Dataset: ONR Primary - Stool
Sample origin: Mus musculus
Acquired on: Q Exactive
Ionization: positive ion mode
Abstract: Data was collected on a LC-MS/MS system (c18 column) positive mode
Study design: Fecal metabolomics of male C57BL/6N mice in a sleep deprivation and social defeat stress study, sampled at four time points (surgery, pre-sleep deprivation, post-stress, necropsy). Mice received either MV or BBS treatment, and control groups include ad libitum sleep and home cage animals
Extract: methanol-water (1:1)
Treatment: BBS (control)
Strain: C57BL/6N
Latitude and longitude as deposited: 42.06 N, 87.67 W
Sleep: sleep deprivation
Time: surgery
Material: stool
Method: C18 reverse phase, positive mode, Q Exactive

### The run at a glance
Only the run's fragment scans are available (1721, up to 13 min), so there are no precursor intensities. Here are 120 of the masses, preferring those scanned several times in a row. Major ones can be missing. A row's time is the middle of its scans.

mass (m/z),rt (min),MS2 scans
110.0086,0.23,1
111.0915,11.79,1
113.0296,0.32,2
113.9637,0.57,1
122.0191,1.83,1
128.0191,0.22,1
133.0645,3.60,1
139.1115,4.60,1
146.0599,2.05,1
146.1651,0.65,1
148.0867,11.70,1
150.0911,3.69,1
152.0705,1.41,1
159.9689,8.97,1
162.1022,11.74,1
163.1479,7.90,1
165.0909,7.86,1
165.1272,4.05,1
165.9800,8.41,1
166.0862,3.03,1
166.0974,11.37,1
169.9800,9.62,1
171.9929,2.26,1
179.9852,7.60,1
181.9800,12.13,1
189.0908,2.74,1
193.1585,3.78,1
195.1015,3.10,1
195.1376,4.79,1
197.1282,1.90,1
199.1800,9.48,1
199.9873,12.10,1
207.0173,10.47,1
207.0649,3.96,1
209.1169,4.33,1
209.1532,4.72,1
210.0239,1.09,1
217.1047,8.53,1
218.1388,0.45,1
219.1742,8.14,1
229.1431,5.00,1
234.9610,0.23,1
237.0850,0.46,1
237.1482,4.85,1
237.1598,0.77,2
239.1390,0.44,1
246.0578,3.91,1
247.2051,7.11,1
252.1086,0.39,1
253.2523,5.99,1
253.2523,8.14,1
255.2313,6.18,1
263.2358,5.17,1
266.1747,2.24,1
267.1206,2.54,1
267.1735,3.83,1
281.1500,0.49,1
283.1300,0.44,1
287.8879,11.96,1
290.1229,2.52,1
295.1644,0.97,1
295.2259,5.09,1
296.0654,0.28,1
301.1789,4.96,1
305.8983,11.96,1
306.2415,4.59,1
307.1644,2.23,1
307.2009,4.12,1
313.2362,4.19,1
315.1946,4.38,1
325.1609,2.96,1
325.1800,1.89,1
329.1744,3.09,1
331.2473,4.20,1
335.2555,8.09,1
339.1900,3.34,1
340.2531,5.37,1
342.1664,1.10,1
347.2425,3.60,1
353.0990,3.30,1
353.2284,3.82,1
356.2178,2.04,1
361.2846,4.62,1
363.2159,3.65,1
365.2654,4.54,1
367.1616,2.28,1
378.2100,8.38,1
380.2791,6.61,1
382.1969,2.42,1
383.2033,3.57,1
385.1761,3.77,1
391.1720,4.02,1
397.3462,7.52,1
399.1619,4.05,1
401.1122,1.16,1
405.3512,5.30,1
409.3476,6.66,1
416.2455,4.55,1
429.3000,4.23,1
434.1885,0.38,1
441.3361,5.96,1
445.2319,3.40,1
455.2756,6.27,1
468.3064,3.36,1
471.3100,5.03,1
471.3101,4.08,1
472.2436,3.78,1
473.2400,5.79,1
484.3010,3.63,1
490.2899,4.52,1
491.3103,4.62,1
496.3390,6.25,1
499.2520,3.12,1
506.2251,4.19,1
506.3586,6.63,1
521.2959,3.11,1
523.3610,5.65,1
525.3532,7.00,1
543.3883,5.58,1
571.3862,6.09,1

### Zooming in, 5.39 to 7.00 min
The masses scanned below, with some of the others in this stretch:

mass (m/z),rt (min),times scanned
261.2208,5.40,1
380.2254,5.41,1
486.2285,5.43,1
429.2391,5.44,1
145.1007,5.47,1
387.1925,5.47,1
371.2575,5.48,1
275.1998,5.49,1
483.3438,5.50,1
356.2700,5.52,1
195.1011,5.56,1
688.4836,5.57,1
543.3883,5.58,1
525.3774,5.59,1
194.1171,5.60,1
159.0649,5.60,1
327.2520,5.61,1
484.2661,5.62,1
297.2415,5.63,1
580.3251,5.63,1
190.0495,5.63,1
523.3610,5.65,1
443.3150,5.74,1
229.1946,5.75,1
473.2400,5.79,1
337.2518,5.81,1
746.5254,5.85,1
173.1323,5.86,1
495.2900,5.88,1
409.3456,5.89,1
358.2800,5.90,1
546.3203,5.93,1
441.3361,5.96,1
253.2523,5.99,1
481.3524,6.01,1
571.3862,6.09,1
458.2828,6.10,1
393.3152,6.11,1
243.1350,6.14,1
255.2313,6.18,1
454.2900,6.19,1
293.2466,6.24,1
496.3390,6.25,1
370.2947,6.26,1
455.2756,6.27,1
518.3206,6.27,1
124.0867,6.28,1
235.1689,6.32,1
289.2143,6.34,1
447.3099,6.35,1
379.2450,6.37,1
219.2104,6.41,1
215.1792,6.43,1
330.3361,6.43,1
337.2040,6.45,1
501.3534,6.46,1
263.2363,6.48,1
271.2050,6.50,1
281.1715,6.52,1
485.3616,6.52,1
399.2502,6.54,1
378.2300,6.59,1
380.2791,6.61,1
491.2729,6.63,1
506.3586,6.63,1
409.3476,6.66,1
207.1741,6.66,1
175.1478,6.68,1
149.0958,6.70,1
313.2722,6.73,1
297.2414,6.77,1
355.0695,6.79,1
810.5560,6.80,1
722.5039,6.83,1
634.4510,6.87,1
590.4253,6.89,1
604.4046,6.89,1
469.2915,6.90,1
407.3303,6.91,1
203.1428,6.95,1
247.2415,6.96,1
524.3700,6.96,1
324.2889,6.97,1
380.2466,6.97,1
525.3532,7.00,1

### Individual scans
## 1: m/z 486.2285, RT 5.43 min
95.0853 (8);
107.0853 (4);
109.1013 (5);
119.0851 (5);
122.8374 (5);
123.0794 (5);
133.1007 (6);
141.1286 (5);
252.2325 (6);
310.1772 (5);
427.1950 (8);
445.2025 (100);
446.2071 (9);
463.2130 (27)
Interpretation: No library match. Tentative formulas, best first: C18H36N3O12+, score 0.10. Small ions: 133.1007 C10H13+, 119.0851 C9H11+, 95.0853 C7H11+.

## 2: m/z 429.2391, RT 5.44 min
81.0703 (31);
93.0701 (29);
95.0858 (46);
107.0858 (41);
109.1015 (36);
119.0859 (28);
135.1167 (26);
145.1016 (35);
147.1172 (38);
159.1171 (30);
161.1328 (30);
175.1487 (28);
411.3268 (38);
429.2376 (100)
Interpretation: Ion C24H38KO4+, likely [M+K]+ of C24H38O4; structure open. This ion alone may not settle the call.
Peak formulas, by exact mass:
m/z 429.2376 C24H38KO4+ (precursor)
m/z 175.1487 C13H19+
m/z 161.1328 C12H17+
m/z 159.1171 C12H15+
m/z 147.1172 C11H15+
m/z 145.1016 C11H13+
m/z 135.1167 C10H15+
m/z 119.0859 C9H11+
m/z 109.1015 C8H13+
m/z 107.0858 C8H11+
m/z 95.0858 C7H11+
m/z 93.0701 C7H9+
m/z 81.0703 C6H9+

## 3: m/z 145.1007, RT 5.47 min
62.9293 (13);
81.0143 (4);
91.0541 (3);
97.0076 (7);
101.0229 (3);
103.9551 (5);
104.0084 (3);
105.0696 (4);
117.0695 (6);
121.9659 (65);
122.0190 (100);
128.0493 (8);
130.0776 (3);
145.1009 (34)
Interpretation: Tentative composition C11H13+. Possibly formed in the source. Some main peaks are unassigned, so the spectrum may be mixed.

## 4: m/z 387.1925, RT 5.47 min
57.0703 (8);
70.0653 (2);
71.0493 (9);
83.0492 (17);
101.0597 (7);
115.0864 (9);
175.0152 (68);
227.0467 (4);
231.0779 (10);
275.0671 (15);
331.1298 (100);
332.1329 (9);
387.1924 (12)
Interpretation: Tentative composition C21H27N2O5+.
Peak formulas, by exact mass:
m/z 387.1924 C21H27N2O5+ (precursor)
m/z 331.1298 C17H19N2O5+ loss of C4H8
m/z 275.0671 C13H11N2O5+
m/z 115.0864 C5H11N2O+
m/z 101.0597 C5H9O2+
m/z 83.0492 C5H7O+
m/z 71.0493 C4H7O+
m/z 57.0703 C4H9+

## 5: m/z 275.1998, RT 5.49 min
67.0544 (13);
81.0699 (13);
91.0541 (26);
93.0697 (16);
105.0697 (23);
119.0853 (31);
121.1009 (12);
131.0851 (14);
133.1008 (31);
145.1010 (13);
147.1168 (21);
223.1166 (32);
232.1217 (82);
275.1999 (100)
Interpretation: Ion formula C18H27O2+; adduct and structure open.
Peak formulas, by exact mass:
m/z 275.1999 C18H27O2+ (precursor)
m/z 147.1168 C11H15+
m/z 145.1010 C11H13+
m/z 133.1008 C10H13+
m/z 131.0851 C10H11+
m/z 121.1009 C9H13+
m/z 119.0853 C9H11+
m/z 105.0697 C8H9+
m/z 93.0697 C7H9+
m/z 91.0541 C7H7+
m/z 81.0699 C6H9+
m/z 67.0544 C5H7+

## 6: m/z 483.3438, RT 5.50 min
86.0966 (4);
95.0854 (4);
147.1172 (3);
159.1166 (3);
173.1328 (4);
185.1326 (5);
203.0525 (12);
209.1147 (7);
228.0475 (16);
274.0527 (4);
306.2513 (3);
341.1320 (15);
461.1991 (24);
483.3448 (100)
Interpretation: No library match. No confident formula. Small ions: 173.1328 C13H17+, 159.1166 C12H15+, 147.1172 C11H15+, 95.0854 C7H11+, 86.0966 C5H12N+. Possible markers: 86.0966 (leucine or isoleucine immonium).

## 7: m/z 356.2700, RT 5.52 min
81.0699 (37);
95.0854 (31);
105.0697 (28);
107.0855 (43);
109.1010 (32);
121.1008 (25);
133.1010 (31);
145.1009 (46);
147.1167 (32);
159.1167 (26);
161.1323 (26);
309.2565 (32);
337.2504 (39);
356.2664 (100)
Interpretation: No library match. Tentative formulas, best first: C22H34N3O+, score 0.53. If right, neutral C22H33N3O, [M+H]+. If C22H34N3O+: peaks explained: 161.1323 C12H17+, 159.1167 C12H15+, 147.1167 C11H15+, 145.1009 C11H13+, 133.1010 C10H13+, 121.1008 C9H13+, 109.1010 C8H13+, 107.0855 C8H11+, 105.0697 C8H9+, 95.0854 C7H11+, 81.0699 C6H9+.

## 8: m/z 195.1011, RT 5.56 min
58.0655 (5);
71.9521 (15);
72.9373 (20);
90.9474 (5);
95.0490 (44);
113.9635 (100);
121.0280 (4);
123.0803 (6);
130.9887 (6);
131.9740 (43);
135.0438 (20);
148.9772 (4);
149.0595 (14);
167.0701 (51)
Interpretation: Ion C11H15O3+, likely [M+H]+ of C11H14O3; structure open. Some main peaks are unassigned, so the spectrum may be mixed.

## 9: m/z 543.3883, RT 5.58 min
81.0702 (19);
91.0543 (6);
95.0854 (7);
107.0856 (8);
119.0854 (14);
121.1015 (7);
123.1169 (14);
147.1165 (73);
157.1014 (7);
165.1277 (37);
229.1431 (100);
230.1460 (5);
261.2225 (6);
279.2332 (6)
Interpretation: Ion C30H55O8+, likely [M+H]+ of C30H54O8; structure open.
Peak formulas, by exact mass:
m/z 229.1431 C12H21O4+
m/z 165.1277 C11H17O+
m/z 157.1014 C12H13+
m/z 147.1165 C11H15+
m/z 123.1169 C9H15+
m/z 121.1015 C9H13+
m/z 119.0854 C9H11+
m/z 107.0856 C8H11+
m/z 95.0854 C7H11+
m/z 91.0543 C7H7+
m/z 81.0702 C6H9+

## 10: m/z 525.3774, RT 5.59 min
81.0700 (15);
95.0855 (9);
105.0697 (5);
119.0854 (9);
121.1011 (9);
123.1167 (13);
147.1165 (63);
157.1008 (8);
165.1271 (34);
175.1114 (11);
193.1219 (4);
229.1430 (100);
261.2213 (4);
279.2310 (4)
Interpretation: Comes out with scan 9, and together they fit one molecule, C30H54O8, as [M+H]+ there and [M+H-H2O]+ here. The ion is then C30H53O7+.
Peak formulas, by exact mass:
m/z 279.2310 C18H31O2+
m/z 229.1430 C12H21O4+
m/z 193.1219 C12H17O2+
m/z 175.1114 C12H15O+
m/z 165.1271 C11H17O+
m/z 157.1008 C12H13+
m/z 147.1165 C11H15+
m/z 123.1167 C9H15+
m/z 121.1011 C9H13+
m/z 119.0854 C9H11+
m/z 105.0697 C8H9+
m/z 95.0855 C7H11+
m/z 81.0700 C6H9+

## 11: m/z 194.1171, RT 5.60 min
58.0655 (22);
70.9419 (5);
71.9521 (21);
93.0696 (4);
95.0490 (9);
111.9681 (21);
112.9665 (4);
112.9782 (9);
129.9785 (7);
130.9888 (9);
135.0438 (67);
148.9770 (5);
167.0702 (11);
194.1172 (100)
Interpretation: Ion C11H16NO2+, likely [M]+ of C11H16NO2; structure open.
Peak formulas, by exact mass:
m/z 194.1172 C11H16NO2+ (precursor)
m/z 135.0438 C8H7O2+ loss of C3H9N
m/z 95.0490 C6H7O+ loss of C5H9NO
m/z 93.0696 C7H9+
m/z 58.0655 C3H8N+
Chance of each structure for C11H16NO2 [M]+:
(4-carboxyphenyl)methyl-trimethylazanium, C[N+](C)(C)Cc1ccc(C(=O)O)cc1, p=0.48
(3-carboxyphenyl)methyl-trimethylazanium, C[N+](C)(C)Cc1cccc(C(=O)O)c1, p=0.03
something else, p=0.49

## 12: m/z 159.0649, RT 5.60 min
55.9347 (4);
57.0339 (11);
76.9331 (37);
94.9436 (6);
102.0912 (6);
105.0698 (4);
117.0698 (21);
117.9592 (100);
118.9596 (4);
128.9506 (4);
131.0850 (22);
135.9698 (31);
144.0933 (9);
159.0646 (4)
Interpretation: Likely inorganic or metal-containing ion. This scan alone may not settle the call.

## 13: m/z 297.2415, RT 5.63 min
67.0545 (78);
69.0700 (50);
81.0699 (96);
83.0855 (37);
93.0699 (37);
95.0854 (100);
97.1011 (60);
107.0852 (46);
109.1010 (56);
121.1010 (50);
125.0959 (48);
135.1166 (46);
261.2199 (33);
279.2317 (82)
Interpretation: A weak lead: FA 18:1;O2, C18H34O4, [M+H-H2O]+.
Peak formulas, by exact mass:
m/z 279.2317 C18H31O2+ loss of H2O
m/z 261.2199 C18H29O+ loss of 2 H2O
m/z 135.1166 C10H15+
m/z 125.0959 C8H13O+
m/z 121.1010 C9H13+
m/z 109.1010 C8H13+
m/z 107.0852 C8H11+
m/z 97.1011 C7H13+
m/z 95.0854 C7H11+
m/z 93.0699 C7H9+
m/z 83.0855 C6H11+
m/z 81.0699 C6H9+
m/z 69.0700 C5H9+
m/z 67.0545 C5H7+

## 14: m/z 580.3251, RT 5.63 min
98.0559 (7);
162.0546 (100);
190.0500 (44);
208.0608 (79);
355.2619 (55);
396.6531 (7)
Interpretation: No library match. Tentative formulas, best first: C34H46NO7+, score 0.52. If C34H46NO7+: peaks explained: 355.2619 C24H35O2+, 208.0608 C10H10NO4+, 190.0500 C10H8NO3+, 162.0546 C9H8NO2+.

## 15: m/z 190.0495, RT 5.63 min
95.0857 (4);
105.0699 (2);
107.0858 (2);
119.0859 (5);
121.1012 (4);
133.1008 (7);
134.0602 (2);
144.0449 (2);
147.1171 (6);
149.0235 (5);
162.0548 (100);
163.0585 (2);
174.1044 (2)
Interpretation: [M+H]+ of C10H7NO3; best candidate, uncertain: Kynurenic acid, O=C(O)c1cc(=O)c2ccccc2[nH]1.
Peak formulas, by exact mass:
m/z 162.0548 C9H8NO2+ loss of CO
m/z 149.0235 C8H5O3+ loss of C2H3N
Chance of each structure for C10H7NO3 [M+H]+:
Kynurenic acid, O=C(O)c1cc(=O)c2ccccc2[nH]1, p=0.55
something else, p=0.45

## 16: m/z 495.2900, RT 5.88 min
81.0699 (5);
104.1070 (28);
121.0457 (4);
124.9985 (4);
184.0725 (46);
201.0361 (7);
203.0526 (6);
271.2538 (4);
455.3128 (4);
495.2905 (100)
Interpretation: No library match. No confident formula. Small ions: 104.1070 C5H14NO+, 81.0699 C6H9+. Possible markers: 104.1070 (choline).

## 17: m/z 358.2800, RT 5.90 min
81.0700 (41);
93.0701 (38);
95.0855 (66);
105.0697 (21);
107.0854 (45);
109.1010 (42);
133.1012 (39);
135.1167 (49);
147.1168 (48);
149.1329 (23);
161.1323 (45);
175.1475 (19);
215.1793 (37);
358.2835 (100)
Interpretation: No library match. No confident formula. Small ions: 149.1329 C11H17+, 147.1168 C11H15+, 135.1167 C10H15+, 133.1012 C10H13+, 109.1010 C8H13+, 107.0854 C8H11+, 105.0697 C8H9+, 95.0855 C7H11+, 93.0701 C7H9+, 81.0700 C6H9+.

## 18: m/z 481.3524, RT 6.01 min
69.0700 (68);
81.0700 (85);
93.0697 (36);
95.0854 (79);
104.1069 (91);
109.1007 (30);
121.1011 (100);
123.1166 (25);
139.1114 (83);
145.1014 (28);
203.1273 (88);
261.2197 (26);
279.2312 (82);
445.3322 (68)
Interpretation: Tentative composition C28H49O6+.
Peak formulas, by exact mass:
m/z 445.3322 C28H45O4+ loss of 2 H2O
m/z 279.2312 C18H31O2+
m/z 203.1273 C10H19O4+
m/z 145.1014 C11H13+
m/z 139.1114 C9H15O+
m/z 123.1166 C9H15+
m/z 121.1011 C9H13+
m/z 109.1007 C8H13+
m/z 95.0854 C7H11+
m/z 93.0697 C7H9+
m/z 81.0700 C6H9+
m/z 69.0700 C5H9+

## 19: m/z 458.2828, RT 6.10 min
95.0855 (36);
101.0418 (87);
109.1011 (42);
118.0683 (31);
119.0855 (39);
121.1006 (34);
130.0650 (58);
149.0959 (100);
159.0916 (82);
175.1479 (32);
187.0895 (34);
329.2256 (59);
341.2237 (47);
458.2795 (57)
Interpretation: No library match. Tentative formulas, best first: C26H40N3O2S+, score 0.50. Small ions: 159.0916 C10H11N2+, 149.0959 C10H13O+, 130.0650 C9H8N+, 121.1006 C9H13+, 119.0855 C9H11+, 109.1011 C8H13+, 95.0855 C7H11+. Possible markers: 159.0916 (tryptophan immonium), 130.0650 (indole methylene).

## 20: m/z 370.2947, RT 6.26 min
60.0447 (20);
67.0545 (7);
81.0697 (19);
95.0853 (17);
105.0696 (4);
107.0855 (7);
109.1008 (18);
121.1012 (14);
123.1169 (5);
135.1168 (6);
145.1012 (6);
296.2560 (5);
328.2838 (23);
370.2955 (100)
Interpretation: Tentative composition C21H40NO4+.
Peak formulas, by exact mass:
m/z 370.2955 C21H40NO4+ (precursor)
m/z 328.2838 C19H38NO3+ loss of C2H2O
m/z 145.1012 C11H13+
m/z 135.1168 C10H15+
m/z 123.1169 C9H15+
m/z 121.1012 C9H13+
m/z 109.1008 C8H13+
m/z 107.0855 C8H11+
m/z 105.0696 C8H9+
m/z 95.0853 C7H11+
m/z 81.0697 C6H9+
m/z 67.0545 C5H7+
m/z 60.0447 C2H6NO+

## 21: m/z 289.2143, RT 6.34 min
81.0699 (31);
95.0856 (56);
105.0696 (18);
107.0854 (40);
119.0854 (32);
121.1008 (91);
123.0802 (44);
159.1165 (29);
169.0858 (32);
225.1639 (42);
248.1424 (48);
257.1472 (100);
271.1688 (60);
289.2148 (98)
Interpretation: Tentative composition C19H29O2+.
Peak formulas, by exact mass:
m/z 289.2148 C19H29O2+ (precursor)
m/z 225.1639 C17H21+
m/z 159.1165 C12H15+
m/z 123.0802 C8H11O+
m/z 121.1008 C9H13+
m/z 119.0854 C9H11+
m/z 107.0854 C8H11+
m/z 105.0696 C8H9+
m/z 95.0856 C7H11+
m/z 81.0699 C6H9+

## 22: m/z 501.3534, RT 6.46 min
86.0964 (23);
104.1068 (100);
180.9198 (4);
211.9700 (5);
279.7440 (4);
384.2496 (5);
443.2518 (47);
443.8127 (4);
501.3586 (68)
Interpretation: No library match. No confident formula. Small ions: 104.1068 C5H14NO+, 86.0964 C5H12N+. Possible markers: 104.1068 (choline), 86.0964 (leucine or isoleucine immonium).

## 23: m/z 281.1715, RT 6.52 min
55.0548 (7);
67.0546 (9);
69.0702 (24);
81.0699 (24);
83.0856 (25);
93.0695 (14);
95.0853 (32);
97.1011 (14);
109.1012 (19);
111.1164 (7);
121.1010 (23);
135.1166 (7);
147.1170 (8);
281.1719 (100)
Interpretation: Tentative composition C14H26NaO4+.
Peak formulas, by exact mass:
m/z 281.1719 C14H26NaO4+ (precursor)
m/z 147.1170 C11H15+
m/z 135.1166 C10H15+
m/z 121.1010 C9H13+
m/z 111.1164 C8H15+
m/z 109.1012 C8H13+
m/z 97.1011 C7H13+
m/z 95.0853 C7H11+
m/z 93.0695 C7H9+
m/z 83.0856 C6H11+
m/z 81.0699 C6H9+
m/z 69.0702 C5H9+
m/z 67.0546 C5H7+
m/z 55.0548 C4H7+

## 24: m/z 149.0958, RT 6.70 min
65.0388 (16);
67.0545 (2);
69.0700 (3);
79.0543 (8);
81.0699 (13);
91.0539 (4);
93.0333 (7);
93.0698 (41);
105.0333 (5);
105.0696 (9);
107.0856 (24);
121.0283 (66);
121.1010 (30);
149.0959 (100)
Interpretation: Ion formula C10H13O+; adduct and structure open.
Peak formulas, by exact mass:
m/z 149.0959 C10H13O+ (precursor)
m/z 121.1010 C9H13+ loss of CO
m/z 107.0856 C8H11+ loss of C2H2O
m/z 105.0696 C8H9+ loss of C2H4O
m/z 105.0333 C7H5O+ loss of C3H8
m/z 93.0698 C7H9+ loss of C3H4O
m/z 93.0333 C6H5O+ loss of C4H8
m/z 91.0539 C7H7+ loss of C3H6O
m/z 81.0699 C6H9+ loss of C4H4O
m/z 79.0543 C6H7+ loss of C4H6O
m/z 69.0700 C5H9+ loss of C5H4O
m/z 65.0388 C5H5+ loss of C5H8O
Chance of each structure for C10H12O [M+H]+:
Mesitaldehyde, Cc1cc(C)c(C=O)c(C)c1, p=0.10
Cuminaldehyde, CC(C)c1ccc(C=O)cc1, p=0.03
2,4,5-trimethylbenzaldehyde, Cc1cc(C)c(C=O)cc1C, p=0.03
something else, p=0.84

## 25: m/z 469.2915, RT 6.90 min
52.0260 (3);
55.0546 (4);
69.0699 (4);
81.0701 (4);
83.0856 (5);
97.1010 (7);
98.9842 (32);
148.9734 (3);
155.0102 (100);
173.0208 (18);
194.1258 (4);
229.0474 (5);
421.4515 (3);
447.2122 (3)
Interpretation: A weak lead: LPG O-16:1, C22H45O8P, [M+H]+.
Peak formulas, by exact mass:
m/z 229.0474 C6H14O7P+
m/z 173.0208 C3H10O6P+
m/z 155.0102 C3H8O5P+
m/z 98.9842 H4O4P+
m/z 97.1010 C7H13+
m/z 83.0856 C6H11+
m/z 81.0701 C6H9+
m/z 69.0699 C5H9+
m/z 55.0546 C4H7+

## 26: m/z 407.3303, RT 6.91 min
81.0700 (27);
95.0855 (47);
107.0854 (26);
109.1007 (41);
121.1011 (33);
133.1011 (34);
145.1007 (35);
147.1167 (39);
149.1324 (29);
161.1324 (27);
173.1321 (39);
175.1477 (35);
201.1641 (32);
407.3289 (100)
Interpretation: Ion formula C29H43O+; adduct and structure open.
Peak formulas, by exact mass:
m/z 407.3289 C29H43O+ (precursor)
m/z 201.1641 C15H21+
m/z 175.1477 C13H19+
m/z 173.1321 C13H17+
m/z 161.1324 C12H17+
m/z 149.1324 C11H17+
m/z 147.1167 C11H15+
m/z 145.1007 C11H13+
m/z 133.1011 C10H13+
m/z 121.1011 C9H13+
m/z 109.1007 C8H13+
m/z 107.0854 C8H11+
m/z 95.0855 C7H11+
m/z 81.0700 C6H9+

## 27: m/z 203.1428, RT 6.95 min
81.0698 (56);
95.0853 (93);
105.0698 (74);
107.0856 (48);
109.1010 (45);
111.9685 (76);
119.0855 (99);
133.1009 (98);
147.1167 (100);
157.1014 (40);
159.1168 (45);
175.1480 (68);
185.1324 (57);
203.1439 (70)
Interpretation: Ion formula C14H19O+; adduct and structure open.
Peak formulas, by exact mass:
m/z 203.1439 C14H19O+ (precursor)
m/z 185.1324 C14H17+ loss of H2O
m/z 175.1480 C13H19+ loss of CO
m/z 159.1168 C12H15+ loss of C2H4O
m/z 157.1014 C12H13+ loss of C2H6O
m/z 147.1167 C11H15+ loss of C3H4O
m/z 133.1009 C10H13+ loss of C4H6O
m/z 119.0855 C9H11+ loss of C5H8O
m/z 109.1010 C8H13+ loss of C6H6O
m/z 107.0856 C8H11+ loss of C6H8O
m/z 105.0698 C8H9+ loss of C6H10O
m/z 95.0853 C7H11+
m/z 81.0698 C6H9+

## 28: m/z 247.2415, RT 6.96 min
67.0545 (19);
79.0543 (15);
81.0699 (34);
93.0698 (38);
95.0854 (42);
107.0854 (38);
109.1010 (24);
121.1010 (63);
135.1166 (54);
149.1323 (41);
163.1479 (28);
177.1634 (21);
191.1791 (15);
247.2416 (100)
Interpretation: Ion formula C18H31+; adduct and structure open.
Peak formulas, by exact mass:
m/z 247.2416 C18H31+ (precursor)
m/z 191.1791 C14H23+ loss of C4H8
m/z 177.1634 C13H21+ loss of C5H10
m/z 163.1479 C12H19+ loss of C6H12
m/z 149.1323 C11H17+ loss of C7H14
m/z 135.1166 C10H15+
m/z 121.1010 C9H13+
m/z 109.1010 C8H13+
m/z 107.0854 C8H11+
m/z 95.0854 C7H11+
m/z 93.0698 C7H9+
m/z 81.0699 C6H9+
m/z 79.0543 C6H7+
m/z 67.0545 C5H7+

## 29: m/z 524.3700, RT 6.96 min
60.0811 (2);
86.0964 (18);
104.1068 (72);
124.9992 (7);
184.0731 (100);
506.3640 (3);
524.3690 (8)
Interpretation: LPC 18:0, C26H54NO7P, [M+H]+; lysophosphatidylcholine by its class-specific fragments.
Peak formulas, by exact mass:
m/z 524.3690 C26H55NO7P+ (precursor)
m/z 184.0731 C5H15NO4P+
m/z 124.9992 C2H6O4P+
m/z 104.1068 C5H14NO+
m/z 86.0964 C5H12N+

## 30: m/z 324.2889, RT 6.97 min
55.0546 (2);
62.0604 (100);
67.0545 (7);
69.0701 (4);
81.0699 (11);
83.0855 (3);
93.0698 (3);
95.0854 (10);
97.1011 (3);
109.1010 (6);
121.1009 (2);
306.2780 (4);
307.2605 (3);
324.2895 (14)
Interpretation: [M+H]+ of NAE 18:2, C20H37NO2.
Peak formulas, by exact mass:
m/z 324.2895 C20H38NO2+ (precursor)
m/z 109.1010 C8H13+
m/z 95.0854 C7H11+
m/z 81.0699 C6H9+
m/z 67.0545 C5H7+
m/z 62.0604 C2H8NO+

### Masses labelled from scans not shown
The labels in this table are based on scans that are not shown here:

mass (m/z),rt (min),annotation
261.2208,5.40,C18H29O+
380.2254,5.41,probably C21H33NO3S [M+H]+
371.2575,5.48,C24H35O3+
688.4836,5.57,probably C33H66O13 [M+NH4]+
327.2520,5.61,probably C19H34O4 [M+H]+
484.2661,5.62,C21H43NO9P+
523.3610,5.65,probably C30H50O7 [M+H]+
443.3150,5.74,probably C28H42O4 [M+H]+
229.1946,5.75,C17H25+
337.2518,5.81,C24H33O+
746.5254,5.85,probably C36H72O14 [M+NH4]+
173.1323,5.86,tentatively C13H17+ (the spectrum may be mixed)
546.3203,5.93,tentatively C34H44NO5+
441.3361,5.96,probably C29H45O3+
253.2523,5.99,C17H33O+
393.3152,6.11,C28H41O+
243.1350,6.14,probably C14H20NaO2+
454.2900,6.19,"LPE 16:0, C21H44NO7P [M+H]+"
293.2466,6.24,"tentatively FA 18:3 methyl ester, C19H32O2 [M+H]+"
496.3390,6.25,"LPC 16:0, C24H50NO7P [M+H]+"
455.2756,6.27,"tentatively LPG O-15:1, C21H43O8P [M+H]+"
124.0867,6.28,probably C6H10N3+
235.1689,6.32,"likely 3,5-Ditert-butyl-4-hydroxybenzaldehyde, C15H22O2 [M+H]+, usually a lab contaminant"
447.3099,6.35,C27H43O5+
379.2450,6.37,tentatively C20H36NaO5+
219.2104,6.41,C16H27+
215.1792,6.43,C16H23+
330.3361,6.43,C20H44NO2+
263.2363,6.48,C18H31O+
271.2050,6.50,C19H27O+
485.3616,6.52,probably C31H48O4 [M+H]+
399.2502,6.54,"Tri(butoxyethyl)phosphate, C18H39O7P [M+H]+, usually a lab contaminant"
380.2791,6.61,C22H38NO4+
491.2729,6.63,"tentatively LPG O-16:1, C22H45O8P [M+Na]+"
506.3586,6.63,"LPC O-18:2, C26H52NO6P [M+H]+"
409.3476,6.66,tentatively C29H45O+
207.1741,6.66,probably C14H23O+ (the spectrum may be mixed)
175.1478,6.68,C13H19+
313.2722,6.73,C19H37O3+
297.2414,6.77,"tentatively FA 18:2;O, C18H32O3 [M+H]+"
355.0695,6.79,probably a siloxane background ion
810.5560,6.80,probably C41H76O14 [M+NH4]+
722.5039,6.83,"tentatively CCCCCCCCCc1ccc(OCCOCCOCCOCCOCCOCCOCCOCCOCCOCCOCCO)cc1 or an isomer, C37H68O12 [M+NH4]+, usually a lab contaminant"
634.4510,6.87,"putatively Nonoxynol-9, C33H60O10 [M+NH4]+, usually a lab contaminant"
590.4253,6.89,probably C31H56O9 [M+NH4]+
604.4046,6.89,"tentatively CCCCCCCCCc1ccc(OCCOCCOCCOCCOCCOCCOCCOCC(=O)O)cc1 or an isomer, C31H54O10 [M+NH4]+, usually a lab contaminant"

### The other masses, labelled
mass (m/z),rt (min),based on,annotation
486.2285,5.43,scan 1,no label
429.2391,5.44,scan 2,probably C24H38O4 [M+K]+
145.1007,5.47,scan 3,tentatively C11H13+ (the spectrum may be mixed)
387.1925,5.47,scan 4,tentatively C21H27N2O5+
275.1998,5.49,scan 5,C18H27O2+
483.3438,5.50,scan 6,no label
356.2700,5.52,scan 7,no label
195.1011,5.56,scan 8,probably C11H14O3 [M+H]+ (the spectrum may be mixed)
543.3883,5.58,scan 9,probably C30H54O8 [M+H]+
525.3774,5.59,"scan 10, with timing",probably [M+H-H2O]+ of the molecule that gives 543.3883 (C30H54O8)
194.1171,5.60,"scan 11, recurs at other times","probably C11H16NO2 [M]+ (perhaps background, or a peak's tail)"
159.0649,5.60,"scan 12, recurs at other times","probably an inorganic or metal-containing ion (perhaps background, or a peak's tail)"
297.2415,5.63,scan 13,"tentatively FA 18:1;O2, C18H34O4 [M+H-H2O]+"
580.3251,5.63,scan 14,no label
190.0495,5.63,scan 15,"tentatively Kynurenic acid, C10H7NO3 [M+H]+"
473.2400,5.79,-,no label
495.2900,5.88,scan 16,no label
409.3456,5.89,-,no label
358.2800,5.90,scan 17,no label
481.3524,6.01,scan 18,tentatively C28H49O6+
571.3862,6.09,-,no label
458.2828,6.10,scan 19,no label
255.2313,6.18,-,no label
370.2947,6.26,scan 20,tentatively C21H40NO4+
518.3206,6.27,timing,probably [M+Na]+ of the molecule that gives 496.3390 (LPC 16:0)
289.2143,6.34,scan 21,tentatively C19H29O2+
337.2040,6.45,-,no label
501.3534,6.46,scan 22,no label
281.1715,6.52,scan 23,tentatively C14H26NaO4+
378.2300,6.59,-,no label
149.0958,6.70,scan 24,C10H13O+
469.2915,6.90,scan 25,"tentatively LPG O-16:1, C22H45O8P [M+H]+"
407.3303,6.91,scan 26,C29H43O+
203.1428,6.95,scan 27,C14H19O+
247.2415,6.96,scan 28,C18H31+
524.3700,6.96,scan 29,"LPC 18:0, C26H54NO7P [M+H]+"
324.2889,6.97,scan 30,"NAE 18:2, C20H37NO2 [M+H]+"
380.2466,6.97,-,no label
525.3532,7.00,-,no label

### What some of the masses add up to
- At 5.58 min, 2 masses probably come from one molecule, C30H54O8: 543.3883 [M+H]+ and 525.3774 [M+H-H2O]+.
- At 6.25 min, 2 masses probably come from one molecule, LPC 16:0 (C24H50NO7P): 496.3390 [M+H]+ and 518.3206 [M+Na]+.